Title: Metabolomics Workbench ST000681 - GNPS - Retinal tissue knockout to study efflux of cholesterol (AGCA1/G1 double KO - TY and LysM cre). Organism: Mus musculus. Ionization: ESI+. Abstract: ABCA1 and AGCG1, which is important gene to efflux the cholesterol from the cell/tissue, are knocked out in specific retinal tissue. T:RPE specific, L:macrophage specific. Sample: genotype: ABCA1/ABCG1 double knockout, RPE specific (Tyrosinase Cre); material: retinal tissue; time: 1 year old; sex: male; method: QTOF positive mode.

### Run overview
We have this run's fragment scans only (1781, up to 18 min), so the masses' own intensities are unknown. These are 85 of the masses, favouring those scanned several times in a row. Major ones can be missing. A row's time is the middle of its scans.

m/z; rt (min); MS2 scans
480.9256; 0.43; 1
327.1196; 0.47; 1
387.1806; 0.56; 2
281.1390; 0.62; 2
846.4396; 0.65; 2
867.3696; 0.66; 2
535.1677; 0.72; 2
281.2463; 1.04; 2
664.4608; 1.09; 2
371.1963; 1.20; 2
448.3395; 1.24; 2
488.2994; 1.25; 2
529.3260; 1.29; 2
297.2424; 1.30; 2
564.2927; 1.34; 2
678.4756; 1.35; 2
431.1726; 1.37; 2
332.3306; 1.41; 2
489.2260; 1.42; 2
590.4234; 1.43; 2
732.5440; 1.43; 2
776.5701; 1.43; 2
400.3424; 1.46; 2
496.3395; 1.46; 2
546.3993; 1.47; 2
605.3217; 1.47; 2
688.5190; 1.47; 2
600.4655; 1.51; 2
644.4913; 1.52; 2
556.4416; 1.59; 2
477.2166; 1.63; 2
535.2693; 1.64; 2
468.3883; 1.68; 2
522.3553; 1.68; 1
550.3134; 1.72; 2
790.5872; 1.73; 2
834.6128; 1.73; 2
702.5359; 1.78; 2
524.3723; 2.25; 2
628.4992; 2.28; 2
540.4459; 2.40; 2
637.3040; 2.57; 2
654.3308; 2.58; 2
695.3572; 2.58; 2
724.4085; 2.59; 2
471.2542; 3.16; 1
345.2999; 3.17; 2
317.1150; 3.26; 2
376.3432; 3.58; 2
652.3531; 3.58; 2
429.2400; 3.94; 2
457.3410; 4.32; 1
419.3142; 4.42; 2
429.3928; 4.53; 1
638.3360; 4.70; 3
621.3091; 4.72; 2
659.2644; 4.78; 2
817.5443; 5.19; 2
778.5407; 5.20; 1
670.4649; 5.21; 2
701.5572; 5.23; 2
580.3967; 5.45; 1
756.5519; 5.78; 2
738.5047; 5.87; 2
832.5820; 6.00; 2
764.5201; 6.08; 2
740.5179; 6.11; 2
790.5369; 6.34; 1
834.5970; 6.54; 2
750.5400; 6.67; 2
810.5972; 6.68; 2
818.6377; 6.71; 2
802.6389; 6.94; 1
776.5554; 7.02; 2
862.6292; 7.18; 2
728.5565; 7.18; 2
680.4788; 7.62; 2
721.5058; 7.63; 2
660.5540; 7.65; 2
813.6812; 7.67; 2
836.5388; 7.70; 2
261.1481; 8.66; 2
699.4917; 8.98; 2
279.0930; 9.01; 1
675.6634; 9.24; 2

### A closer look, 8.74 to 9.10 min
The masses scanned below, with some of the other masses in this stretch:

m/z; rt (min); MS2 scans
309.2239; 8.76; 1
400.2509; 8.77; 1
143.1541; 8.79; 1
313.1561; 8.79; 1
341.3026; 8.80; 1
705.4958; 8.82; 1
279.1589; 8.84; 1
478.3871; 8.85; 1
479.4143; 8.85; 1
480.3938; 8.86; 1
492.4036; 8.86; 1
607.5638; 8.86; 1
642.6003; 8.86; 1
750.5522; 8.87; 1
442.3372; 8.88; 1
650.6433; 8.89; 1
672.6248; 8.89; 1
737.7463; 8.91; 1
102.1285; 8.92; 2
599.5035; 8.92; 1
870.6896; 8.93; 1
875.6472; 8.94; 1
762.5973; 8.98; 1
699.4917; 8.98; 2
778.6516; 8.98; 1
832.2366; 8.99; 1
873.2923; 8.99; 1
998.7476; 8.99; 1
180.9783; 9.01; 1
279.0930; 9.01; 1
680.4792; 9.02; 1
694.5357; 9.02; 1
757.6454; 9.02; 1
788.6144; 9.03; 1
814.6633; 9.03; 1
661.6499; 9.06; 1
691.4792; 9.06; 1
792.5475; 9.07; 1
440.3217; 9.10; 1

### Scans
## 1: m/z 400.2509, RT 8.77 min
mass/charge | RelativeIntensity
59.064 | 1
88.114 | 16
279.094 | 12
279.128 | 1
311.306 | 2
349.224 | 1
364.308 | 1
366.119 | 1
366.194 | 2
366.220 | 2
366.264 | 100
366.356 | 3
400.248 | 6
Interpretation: Mass differences fit H2S to 366.264. Tentative formulas, best first: C21H38NO4S+, score 0.14.

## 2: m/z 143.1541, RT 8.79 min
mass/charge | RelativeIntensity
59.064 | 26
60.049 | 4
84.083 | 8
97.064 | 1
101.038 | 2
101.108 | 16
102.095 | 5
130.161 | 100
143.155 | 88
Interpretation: Ion formula probably C8H19N2+. This scan alone may not settle the call.

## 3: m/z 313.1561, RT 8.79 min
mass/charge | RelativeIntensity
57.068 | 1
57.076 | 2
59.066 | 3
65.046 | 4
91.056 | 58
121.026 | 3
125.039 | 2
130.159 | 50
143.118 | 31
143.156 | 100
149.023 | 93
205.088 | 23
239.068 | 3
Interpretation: Low-mass fragments fit 143.156 C8H19N2+, 130.159 C8H20N+, 91.056 C7H7+. Tentative formulas, best first: C18H21N2O3+, score 0.19.

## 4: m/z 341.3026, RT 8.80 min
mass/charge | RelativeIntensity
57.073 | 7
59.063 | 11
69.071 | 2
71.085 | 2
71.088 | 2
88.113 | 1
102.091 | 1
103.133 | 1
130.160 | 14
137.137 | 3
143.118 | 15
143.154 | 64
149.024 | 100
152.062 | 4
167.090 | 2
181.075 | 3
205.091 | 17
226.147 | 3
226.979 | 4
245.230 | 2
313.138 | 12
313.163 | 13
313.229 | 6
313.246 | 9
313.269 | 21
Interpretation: Low-mass fragments fit 130.160 C8H20N+.

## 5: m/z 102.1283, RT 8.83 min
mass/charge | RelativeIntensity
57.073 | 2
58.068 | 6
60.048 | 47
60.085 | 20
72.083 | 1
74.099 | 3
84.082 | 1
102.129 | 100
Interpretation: Ion formula probably C6H16N+.

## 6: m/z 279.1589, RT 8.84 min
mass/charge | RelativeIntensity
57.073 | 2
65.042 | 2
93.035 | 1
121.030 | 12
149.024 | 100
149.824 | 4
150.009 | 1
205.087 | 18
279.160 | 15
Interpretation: Likely Dibutyl phthalate, CCCCOC(=O)c1ccccc1C(=O)OCCCC or a close isomer (C16H22O4, [M+H]+). Likely class: Benzene and substituted derivatives.
Annotated peaks:
m/z 149.024 C8H5O3+
m/z 205.087 C12H13O3+ loss of C4H10O
m/z 279.160 precursor

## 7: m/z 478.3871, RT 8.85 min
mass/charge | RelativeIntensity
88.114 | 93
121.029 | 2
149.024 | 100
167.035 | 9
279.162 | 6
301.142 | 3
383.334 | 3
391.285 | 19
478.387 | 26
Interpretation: Ion formula probably C29H52NO4+.
Annotated peaks:
m/z 149.024 C8H5O3+
m/z 167.035 C8H7O4+
m/z 391.285 C24H39O4+ loss of C5H13N
m/z 478.387 precursor

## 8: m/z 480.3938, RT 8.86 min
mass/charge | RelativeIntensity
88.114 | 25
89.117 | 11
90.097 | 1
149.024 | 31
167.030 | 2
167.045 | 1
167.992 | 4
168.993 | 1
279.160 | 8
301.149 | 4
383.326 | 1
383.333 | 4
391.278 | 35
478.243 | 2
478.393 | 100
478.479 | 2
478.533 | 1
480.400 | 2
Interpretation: Ion formula probably C29H52NO4+. What was isolated is the M+2 isotope of that ion.

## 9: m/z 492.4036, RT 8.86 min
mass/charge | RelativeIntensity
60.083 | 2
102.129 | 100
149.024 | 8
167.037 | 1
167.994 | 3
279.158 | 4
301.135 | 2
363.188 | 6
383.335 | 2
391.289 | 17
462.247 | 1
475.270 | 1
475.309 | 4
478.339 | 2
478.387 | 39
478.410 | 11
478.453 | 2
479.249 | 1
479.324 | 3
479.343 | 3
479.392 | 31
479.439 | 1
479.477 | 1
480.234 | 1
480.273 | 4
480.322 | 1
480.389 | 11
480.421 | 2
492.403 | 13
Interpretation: Ion formula probably C30H54NO4+. This scan alone may not settle the call.
Annotated peaks:
m/z 102.129 C6H16N+
m/z 149.024 C8H5O3+
m/z 279.158 C16H23O4+
m/z 478.387 C29H52NO4+ loss of CH2
m/z 492.403 precursor
Candidates for C30H53NO4 [M+H]+, with the chance of each:
CCCCCCNC(=O)CCC(C)C1CCC2C3C(O)CC4CC(O)CCC4(C)C3CC(O)C12C, p=0.11
CCCCCCNC(=O)CCC(C)C1CCC2C3C(O)C(O)C4CC(O)CCC4(C)C3CCC12C (in silico), p=0.03
not listed, p=0.86

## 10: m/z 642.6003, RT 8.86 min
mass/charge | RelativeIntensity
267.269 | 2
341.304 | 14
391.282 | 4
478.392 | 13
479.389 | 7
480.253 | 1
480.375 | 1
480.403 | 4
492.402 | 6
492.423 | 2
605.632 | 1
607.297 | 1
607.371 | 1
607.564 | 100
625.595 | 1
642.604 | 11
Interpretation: C39H80NO5+; most likely C39H76O5 as [M+NH4]+. No structure assigned. Likely class: Glycerolipids. This scan alone may not settle the call.
Annotated peaks:
m/z 341.304 C21H41O3+
m/z 607.564 C39H75O4+ loss of H2O + NH3
m/z 642.604 precursor

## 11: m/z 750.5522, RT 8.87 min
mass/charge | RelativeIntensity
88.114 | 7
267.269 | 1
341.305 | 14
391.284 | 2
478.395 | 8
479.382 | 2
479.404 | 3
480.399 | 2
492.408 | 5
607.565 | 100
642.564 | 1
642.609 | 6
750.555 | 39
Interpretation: Tentative formulas, best first: C40H82NO7P2+, score 0.13.

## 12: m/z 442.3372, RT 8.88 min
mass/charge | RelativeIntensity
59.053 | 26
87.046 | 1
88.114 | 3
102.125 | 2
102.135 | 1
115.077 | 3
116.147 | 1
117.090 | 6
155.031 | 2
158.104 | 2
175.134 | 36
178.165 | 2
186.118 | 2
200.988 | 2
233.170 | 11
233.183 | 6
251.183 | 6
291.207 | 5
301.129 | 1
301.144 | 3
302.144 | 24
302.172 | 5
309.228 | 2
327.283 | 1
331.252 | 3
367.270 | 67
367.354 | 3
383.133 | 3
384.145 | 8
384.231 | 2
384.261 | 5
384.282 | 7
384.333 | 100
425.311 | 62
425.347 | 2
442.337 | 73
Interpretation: C21H48NO8+; most likely C21H44O8 as [M+NH4]+. No structure assigned. Likely class: Organooxygen compounds.
Annotated peaks:
m/z 175.134 C9H19O3+
m/z 367.270 C18H39O7+ loss of C3H9NO
m/z 384.261 C17H38NO8+ loss of C4H10
m/z 425.311 C21H45O8+ loss of NH3
m/z 442.337 precursor
Candidates for C21H44O8 [M+NH4]+, with the chance of each:
PPG (7), CC(O)COC(C)COC(C)COC(C)COC(C)COC(C)COC(C)CO, p=0.13
not listed, p=0.87

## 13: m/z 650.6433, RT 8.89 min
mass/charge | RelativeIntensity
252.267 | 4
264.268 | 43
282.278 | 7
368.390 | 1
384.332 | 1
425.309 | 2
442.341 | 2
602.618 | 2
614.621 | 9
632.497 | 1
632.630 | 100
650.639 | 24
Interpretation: The fragments point to ceramide: Cer 18:1;O2/24:0, C42H83NO3, [M+H]+. Double-bond positions are not determined.
Annotated peaks:
m/z 264.268 C18H34N+
m/z 282.278 C18H36NO+
m/z 614.621 C42H80NO+ loss of 2 H2O
m/z 650.639 precursor

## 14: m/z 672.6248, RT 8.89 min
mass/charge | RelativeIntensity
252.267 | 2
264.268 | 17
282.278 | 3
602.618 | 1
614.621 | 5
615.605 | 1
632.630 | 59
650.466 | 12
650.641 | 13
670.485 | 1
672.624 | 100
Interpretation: Elutes with scan 13, and the two masses fit one molecule, C42H83NO3, as [M+H]+ there and [M+Na]+ here. The ion is then C42H83NNaO3+.
Annotated peaks:
m/z 282.278 C18H36NO+
m/z 672.624 precursor

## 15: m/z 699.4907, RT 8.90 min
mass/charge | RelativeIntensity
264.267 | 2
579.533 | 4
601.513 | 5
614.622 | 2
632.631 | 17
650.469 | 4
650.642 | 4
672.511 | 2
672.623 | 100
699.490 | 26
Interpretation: Ion formula probably C37H73NaO8P+. This scan alone may not settle the call. Much of the strong signal is not assigned to this ion.

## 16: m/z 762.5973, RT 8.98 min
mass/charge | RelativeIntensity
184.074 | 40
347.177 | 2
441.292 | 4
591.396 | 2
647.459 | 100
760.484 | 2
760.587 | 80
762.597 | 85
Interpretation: Composition C42H85NO8P+; not identified further.

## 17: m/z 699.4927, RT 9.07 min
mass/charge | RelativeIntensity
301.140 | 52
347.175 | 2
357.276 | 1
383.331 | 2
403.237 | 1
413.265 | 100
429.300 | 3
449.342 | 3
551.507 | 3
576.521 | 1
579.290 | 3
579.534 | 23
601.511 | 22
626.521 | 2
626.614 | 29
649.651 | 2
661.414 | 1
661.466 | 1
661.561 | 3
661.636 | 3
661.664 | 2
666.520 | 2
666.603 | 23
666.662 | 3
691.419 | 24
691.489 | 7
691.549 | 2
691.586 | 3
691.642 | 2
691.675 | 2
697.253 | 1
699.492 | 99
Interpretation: A weak lead: PA 34:0, C37H73O8P, [M+Na]+. Another ion of the same compound would help confirm this.
Annotated peaks:
m/z 413.265 C19H42O7P+
m/z 579.534 C35H72NaO4+
m/z 699.492 precursor

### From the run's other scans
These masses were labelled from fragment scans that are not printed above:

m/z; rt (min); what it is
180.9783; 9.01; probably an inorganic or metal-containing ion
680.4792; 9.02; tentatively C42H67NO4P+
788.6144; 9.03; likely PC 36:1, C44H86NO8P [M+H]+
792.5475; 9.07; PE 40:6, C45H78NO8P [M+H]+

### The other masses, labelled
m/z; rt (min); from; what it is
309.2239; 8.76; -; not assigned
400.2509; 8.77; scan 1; not assigned
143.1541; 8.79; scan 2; tentatively C8H19N2+
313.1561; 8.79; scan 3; not assigned
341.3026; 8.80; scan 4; not assigned
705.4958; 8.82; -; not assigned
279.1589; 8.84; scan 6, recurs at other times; likely Dibutyl phthalate or an isomer, C16H22O4 [M+H]+, usually a lab contaminant (perhaps background, or a peak's tail)
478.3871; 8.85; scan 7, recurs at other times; tentatively C29H52NO4+ (perhaps background, or a peak's tail)
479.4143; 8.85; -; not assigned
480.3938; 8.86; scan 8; perhaps an isotope peak of C29H52NO4+
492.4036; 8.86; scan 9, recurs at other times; tentatively C30H54NO4+ (perhaps background, or a peak's tail)
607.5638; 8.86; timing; probably [M+H-H2O]+ of the molecule that gives 642.6003 (C39H76O5)
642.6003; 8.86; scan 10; probably C39H76O5 [M+NH4]+
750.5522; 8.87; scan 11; not assigned
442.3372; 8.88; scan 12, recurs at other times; probably C21H44O8 [M+NH4]+ (perhaps background, or a peak's tail)
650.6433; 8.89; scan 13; Cer 18:1;O2/24:0, C42H83NO3 [M+H]+
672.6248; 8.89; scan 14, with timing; probably [M+Na]+ of the molecule that gives 650.6433 (Cer 18:1;O2/24:0)
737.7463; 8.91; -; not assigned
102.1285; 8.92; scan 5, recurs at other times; tentatively C6H16N+ (perhaps background, or a peak's tail)
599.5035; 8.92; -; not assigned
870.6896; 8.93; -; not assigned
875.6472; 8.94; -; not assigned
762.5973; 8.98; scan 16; probably C42H85NO8P+
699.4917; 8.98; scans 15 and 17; tentatively PA 34:0, C37H73O8P [M+Na]+
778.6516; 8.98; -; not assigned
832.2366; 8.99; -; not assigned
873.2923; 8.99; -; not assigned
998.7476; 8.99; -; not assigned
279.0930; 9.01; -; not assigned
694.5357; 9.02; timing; probably [M+NH4]+ of the molecule that gives 699.4917 (tentatively PA 34:0)
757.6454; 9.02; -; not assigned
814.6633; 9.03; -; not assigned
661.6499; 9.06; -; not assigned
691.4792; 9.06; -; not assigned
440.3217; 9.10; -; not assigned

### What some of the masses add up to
- At 8.86 min, 2 masses probably come from one molecule, C39H76O5: 642.6003 [M+NH4]+ and 607.5638 [M+H-H2O]+.
- At 8.89 min, 2 masses probably come from one molecule, Cer 18:1;O2/24:0 (C42H83NO3): 650.6433 [M+H]+ and 672.6248 [M+Na]+.
- At 8.98 min, 2 masses probably come from one molecule, tentatively PA 34:0 (C37H73O8P): 699.4917 [M+Na]+ and 694.5357 [M+NH4]+.